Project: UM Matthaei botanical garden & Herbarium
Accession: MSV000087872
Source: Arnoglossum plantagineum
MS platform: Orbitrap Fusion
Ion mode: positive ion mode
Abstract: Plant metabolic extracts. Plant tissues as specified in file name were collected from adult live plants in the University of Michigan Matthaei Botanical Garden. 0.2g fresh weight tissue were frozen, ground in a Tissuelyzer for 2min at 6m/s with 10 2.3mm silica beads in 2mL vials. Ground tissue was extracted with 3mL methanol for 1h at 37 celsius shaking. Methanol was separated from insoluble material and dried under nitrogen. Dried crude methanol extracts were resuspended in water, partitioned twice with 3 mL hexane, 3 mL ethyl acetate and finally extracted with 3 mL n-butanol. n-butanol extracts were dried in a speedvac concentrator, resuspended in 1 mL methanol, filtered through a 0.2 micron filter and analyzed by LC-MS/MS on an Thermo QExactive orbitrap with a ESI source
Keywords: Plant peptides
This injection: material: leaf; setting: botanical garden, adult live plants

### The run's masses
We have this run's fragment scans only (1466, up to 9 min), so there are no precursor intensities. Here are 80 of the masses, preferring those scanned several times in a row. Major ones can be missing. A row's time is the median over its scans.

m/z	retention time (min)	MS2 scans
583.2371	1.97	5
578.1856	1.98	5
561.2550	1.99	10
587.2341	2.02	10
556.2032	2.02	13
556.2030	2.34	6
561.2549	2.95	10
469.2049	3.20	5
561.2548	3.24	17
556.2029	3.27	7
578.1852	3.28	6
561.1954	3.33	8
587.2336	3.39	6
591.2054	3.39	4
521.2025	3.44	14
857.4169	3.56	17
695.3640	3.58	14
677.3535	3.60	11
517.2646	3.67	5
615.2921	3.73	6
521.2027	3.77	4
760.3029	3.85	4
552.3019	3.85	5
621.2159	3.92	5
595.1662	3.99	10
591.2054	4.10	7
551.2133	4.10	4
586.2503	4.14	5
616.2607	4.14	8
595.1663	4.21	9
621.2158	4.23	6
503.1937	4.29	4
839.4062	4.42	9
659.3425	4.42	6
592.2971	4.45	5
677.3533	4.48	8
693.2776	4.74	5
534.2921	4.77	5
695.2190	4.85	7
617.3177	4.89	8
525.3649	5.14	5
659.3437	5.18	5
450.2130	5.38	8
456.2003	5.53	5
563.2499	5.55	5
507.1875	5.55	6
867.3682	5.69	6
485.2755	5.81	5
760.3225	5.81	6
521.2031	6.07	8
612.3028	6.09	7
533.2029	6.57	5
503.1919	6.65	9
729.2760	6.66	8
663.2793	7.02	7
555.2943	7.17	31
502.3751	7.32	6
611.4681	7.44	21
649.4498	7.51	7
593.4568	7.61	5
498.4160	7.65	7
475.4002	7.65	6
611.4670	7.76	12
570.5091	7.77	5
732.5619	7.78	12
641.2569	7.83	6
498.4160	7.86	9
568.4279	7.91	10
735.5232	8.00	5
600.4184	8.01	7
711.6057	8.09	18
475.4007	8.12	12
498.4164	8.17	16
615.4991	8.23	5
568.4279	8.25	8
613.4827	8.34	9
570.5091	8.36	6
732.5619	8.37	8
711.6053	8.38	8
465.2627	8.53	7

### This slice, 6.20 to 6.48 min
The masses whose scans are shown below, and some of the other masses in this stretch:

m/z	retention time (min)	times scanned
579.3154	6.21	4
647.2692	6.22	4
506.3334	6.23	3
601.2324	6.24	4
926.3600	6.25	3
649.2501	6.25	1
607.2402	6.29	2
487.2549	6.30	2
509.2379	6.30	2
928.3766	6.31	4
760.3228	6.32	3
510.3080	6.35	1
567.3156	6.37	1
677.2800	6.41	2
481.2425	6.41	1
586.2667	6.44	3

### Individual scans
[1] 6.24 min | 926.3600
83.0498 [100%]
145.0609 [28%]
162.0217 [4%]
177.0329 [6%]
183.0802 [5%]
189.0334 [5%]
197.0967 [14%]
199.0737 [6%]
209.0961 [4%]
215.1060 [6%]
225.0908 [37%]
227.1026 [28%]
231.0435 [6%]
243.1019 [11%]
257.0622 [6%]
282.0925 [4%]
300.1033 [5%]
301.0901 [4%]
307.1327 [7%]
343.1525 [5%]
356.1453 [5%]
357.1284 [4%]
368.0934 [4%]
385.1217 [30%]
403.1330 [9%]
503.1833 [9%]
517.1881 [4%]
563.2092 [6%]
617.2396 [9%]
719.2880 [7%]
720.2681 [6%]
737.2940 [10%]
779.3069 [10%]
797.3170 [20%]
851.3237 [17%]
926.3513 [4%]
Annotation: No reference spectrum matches. No confident formula. Mass differences fit C5H7NO3 to 797.3170. Small ions: 145.0609 C5H9N2O3+, 83.0498 C5H7O+.

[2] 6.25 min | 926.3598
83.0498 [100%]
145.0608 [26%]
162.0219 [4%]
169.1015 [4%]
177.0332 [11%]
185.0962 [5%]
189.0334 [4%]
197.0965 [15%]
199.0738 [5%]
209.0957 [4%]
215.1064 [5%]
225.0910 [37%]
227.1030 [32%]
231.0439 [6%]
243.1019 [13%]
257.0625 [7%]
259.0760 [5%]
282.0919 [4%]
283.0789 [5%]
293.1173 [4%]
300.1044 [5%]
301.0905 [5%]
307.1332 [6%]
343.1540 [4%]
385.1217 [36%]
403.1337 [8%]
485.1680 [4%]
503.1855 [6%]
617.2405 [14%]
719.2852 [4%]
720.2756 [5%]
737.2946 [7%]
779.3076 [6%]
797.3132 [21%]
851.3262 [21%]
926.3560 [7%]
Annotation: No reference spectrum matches. No confident formula. Mass differences fit C2H5NO2 to 851.3262. Small ions: 145.0608 C5H9N2O3+, 83.0498 C5H7O+.

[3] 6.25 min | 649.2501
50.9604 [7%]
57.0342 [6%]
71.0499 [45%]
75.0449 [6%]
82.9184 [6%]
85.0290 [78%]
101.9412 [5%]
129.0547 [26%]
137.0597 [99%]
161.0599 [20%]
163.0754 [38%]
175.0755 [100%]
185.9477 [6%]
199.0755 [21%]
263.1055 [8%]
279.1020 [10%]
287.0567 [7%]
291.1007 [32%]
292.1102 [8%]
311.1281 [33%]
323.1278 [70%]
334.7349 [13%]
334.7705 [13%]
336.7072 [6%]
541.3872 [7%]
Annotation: The ion is C32H41O14+. Confidence 1.00.
Annotated peaks: m/z 57.0342 C3H5O+; m/z 71.0499 C4H7O+; m/z 75.0449 C3H7O2+; m/z 85.0290 C4H5O2+; m/z 129.0547 C6H9O3+; m/z 137.0597 C8H9O2+; m/z 161.0599 C10H9O2+; m/z 163.0754 C10H11O2+; m/z 175.0755 C11H11O2+; m/z 199.0755 C13H11O2+; m/z 279.1020 C18H15O3+; m/z 287.0567 C15H11O6+; m/z 291.1007 C19H15O3+; m/z 311.1281 C19H19O4+; m/z 323.1278 C20H19O4+

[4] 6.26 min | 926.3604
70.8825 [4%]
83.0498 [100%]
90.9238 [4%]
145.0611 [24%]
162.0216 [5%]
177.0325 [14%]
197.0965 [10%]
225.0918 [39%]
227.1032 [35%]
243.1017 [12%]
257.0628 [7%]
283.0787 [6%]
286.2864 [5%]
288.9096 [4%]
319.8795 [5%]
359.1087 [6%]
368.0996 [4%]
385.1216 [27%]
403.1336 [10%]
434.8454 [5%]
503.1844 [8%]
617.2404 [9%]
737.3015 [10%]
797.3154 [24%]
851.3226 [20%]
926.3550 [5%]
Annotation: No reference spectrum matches. No confident formula. Mass differences fit C5H7NO3 to 797.3154. Small ions: 145.0611 C5H9N2O3+, 83.0498 C5H7O+.

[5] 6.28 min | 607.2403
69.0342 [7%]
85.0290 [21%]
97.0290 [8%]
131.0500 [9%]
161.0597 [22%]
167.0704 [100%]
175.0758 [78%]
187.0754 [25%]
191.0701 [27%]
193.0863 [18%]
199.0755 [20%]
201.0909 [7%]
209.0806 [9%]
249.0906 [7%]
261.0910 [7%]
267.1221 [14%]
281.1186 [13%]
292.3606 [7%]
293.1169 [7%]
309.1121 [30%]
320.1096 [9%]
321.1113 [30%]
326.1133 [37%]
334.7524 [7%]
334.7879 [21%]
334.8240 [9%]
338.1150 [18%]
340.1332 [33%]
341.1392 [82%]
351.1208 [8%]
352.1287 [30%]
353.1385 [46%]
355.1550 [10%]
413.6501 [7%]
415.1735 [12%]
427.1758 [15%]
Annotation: Tentatively Woorenoside II, COc1cc(C2Oc3c(OC)cc(C=CCOC4OC(CO)C(O)C(O)C4O)cc3C2COC(C)=O)cc(OC)c1OC or a related isomer (C30H38O13, [M+H]+). Confidence 0.51.
Annotated peaks: m/z 69.0342 C4H5O+; m/z 85.0290 C4H5O2+; m/z 97.0290 C5H5O2+; m/z 131.0500 C9H7O+; m/z 161.0597 C10H9O2+; m/z 167.0704 C9H11O3+; m/z 175.0758 C11H11O2+; m/z 187.0754 C12H11O2+; m/z 191.0701 C11H11O3+; m/z 193.0863 C11H13O3+; m/z 199.0755 C13H11O2+; m/z 201.0909 C13H13O2+; m/z 209.0806 C11H13O4+; m/z 249.0906 C17H13O2+; m/z 261.0910 C18H13O2+; m/z 267.1221 C14H19O5+; m/z 281.1186 C18H17O3+; m/z 293.1169 C19H17O3+; m/z 309.1121 C19H17O4+; m/z 321.1113 C20H17O4+; m/z 338.1150 C20H18O5+•; m/z 341.1392 C20H21O5+; m/z 353.1385 C21H21O5+; m/z 355.1550 C21H23O5+; m/z 415.1735 C23H27O7+; m/z 427.1758 C24H27O7+

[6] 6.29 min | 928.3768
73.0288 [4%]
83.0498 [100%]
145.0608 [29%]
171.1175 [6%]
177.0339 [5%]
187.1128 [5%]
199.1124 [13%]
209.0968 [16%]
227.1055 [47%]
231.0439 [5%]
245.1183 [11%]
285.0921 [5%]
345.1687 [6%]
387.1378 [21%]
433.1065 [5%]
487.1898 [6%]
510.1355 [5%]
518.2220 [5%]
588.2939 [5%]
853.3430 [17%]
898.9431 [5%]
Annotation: Tentative composition C41H63NNaO21+. This ion alone may not settle the call. Confidence 0.66.
Annotated peaks: m/z 83.0498 C5H7O+; m/z 171.1175 C13H15+; m/z 187.1128 C13H15O+; m/z 199.1124 C14H15O+; m/z 209.0968 C15H13O+; m/z 227.1055 C13H16NaO2+; m/z 245.1183 C15H17O3+; m/z 285.0921 C20H13O2+; m/z 853.3430 C39H58NaO19+

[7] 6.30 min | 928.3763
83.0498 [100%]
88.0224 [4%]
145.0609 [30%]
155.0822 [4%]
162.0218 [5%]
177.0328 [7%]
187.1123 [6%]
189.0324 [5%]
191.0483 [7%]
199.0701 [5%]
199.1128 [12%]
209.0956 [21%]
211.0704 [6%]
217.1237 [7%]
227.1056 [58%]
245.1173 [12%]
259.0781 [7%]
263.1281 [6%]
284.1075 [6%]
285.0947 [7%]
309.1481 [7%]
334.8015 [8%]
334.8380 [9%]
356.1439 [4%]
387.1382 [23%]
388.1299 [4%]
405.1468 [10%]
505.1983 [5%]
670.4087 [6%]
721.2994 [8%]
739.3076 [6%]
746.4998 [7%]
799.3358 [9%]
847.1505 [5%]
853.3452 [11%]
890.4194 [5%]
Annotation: Tentative composition C41H63NNaO21+. This ion alone may not settle the call. Confidence 0.68.
Annotated peaks: m/z 83.0498 C5H7O+; m/z 187.1123 C13H15O+; m/z 199.1128 C14H15O+; m/z 209.0956 C15H13O+; m/z 227.1056 C13H16NaO2+; m/z 245.1173 C15H17O3+; m/z 259.0781 C9H16NaO7+; m/z 263.1281 C15H19O4+; m/z 284.1075 C20H14NO+; m/z 285.0947 C11H18NaO7+; m/z 309.1481 C20H21O3+; m/z 356.1439 C27H18N+; m/z 387.1382 C28H19O2+; m/z 799.3358 C36H56NaO18+; m/z 853.3452 C39H58NaO19+

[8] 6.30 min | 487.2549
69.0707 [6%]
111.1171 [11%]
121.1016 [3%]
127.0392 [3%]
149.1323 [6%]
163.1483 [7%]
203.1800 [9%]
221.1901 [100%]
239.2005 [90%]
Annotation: Tentative composition C24H39O10+. This ion alone may not settle the call. Confidence 0.66.
Annotated peaks: m/z 69.0707 C5H9+; m/z 111.1171 C8H15+; m/z 149.1323 C11H17+; m/z 163.1483 C12H19+; m/z 203.1800 C15H23+; m/z 221.1901 C15H25O+; m/z 239.2005 C15H27O2+

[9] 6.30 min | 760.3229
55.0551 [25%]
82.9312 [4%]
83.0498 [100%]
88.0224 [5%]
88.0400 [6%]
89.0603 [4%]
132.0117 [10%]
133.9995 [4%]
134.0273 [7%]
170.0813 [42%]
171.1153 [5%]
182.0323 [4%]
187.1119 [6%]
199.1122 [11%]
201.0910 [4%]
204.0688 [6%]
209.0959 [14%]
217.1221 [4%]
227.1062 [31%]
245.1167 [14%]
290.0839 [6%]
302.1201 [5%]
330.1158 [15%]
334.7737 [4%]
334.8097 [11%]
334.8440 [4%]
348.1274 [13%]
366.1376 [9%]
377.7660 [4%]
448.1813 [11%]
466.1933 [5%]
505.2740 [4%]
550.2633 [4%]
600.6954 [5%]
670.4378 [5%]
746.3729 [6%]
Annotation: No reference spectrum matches. No confident formula. Small ions: 88.0400 C3H6NO2+, 83.0498 C5H7O+.

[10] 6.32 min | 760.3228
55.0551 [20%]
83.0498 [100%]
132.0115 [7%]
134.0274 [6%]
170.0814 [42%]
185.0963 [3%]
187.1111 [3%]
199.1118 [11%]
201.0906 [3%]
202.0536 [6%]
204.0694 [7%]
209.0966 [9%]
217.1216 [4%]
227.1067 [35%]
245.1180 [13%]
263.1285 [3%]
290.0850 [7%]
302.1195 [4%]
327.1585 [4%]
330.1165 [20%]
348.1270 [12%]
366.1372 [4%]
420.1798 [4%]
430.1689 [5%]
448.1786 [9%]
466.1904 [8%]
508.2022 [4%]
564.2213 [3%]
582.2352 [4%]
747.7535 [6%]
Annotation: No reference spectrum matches. No confident formula. Small ions: 170.0814 C8H12NO3+, 83.0498 C5H7O+, 55.0551 C4H7+.

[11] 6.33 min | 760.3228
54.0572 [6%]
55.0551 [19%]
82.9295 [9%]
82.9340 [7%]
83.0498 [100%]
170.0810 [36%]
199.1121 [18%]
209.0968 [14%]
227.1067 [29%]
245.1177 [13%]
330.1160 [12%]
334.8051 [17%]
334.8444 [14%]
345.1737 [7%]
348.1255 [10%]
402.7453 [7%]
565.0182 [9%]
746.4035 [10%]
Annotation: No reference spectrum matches. No confident formula. Small ions: 83.0498 C5H7O+, 55.0551 C4H7+.

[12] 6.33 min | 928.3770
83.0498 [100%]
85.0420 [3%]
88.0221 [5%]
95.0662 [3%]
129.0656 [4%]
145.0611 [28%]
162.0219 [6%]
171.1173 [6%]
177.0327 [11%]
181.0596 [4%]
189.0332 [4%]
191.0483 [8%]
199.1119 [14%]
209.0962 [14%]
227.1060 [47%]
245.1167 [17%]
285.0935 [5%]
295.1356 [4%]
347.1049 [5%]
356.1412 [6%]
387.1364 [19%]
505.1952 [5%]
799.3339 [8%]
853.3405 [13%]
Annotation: Tentative composition C41H63NNaO21+. This ion alone may not settle the call. Confidence 0.64.
Annotated peaks: m/z 83.0498 C5H7O+; m/z 171.1173 C13H15+; m/z 199.1119 C14H15O+; m/z 209.0962 C15H13O+; m/z 227.1060 C15H15O2+; m/z 245.1167 C15H17O3+; m/z 285.0935 C11H18NaO7+; m/z 799.3339 C36H56NaO18+

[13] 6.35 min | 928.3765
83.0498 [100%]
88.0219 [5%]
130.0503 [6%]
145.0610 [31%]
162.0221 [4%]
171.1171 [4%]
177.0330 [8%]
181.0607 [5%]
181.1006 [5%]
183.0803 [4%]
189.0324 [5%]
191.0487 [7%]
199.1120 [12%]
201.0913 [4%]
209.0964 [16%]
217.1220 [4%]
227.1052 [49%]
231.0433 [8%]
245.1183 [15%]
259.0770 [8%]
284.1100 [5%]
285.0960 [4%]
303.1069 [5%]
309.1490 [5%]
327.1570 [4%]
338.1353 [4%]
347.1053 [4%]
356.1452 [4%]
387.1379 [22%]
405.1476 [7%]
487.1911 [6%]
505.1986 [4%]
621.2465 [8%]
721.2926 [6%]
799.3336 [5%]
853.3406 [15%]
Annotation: Tentative composition C41H63NNaO21+. This ion alone may not settle the call. Confidence 0.62.
Annotated peaks: m/z 83.0498 C5H7O+; m/z 130.0503 C5H8NO3+; m/z 171.1171 C13H15+; m/z 181.1006 C14H13+; m/z 183.0803 C13H11O+; m/z 199.1120 C14H15O+; m/z 201.0913 C13H13O2+; m/z 209.0964 C15H13O+; m/z 217.1220 C14H17O2+; m/z 227.1052 C13H16NaO2+; m/z 245.1183 C15H17O3+; m/z 259.0770 C18H11O2+; m/z 284.1100 C11H19NNaO6+; m/z 309.1490 C20H21O3+; m/z 338.1353 C18H21NNaO4+; m/z 487.1911 C33H27O4+; m/z 799.3336 C36H56NaO18+

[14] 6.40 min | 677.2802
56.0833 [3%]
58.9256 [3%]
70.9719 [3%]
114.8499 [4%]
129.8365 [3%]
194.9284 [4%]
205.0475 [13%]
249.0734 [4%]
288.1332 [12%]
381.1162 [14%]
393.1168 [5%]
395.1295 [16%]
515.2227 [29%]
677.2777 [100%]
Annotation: Ion C32H46NaO14+, likely [M+Na]+ of C32H46O14; structure open.

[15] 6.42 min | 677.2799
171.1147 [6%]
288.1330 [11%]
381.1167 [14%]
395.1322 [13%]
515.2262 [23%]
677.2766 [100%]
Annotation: Tentative composition C32H46NaO14+. A better scan would help confirm this. Confidence 0.69.
Annotated peaks: m/z 288.1330 C15H21NaO4+•; m/z 515.2262 C26H36NaO9+; m/z 677.2766 C32H46NaO14+ (precursor)

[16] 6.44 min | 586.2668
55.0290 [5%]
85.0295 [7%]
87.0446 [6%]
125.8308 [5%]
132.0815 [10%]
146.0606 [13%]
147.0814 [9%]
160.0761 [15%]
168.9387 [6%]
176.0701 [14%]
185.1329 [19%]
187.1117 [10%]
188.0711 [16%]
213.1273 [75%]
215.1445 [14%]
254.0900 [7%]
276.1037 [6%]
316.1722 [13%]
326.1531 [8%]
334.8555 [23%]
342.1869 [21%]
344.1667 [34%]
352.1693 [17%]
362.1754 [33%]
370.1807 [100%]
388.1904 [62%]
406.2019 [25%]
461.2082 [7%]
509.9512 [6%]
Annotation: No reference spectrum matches. No confident formula. Mass differences fit C6H12O6 to 406.2019. Small ions: 132.0815 C9H10N+, 87.0446 C4H7O2+.

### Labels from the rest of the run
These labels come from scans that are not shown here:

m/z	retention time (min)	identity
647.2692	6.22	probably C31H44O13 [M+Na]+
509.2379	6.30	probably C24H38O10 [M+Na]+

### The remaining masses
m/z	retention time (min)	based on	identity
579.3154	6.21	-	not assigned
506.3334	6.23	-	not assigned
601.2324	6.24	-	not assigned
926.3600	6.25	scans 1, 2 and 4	not assigned
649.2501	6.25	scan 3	C32H41O14+
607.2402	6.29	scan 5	tentatively Woorenoside II or an isomer, C30H38O13 [M+H]+
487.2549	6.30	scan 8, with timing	probably [M+H]+ of the molecule that gives 509.2379 (C24H38O10)
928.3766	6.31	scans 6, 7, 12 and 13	tentatively C41H63NNaO21+
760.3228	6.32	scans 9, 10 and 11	not assigned
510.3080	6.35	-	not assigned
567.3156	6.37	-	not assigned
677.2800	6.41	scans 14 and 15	probably C32H46O14 [M+Na]+
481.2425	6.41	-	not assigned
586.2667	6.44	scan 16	not assigned

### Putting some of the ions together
- At 6.30 min, 2 masses probably come from one molecule, C24H38O10: 509.2379 [M+Na]+ and 487.2549 [M+H]+.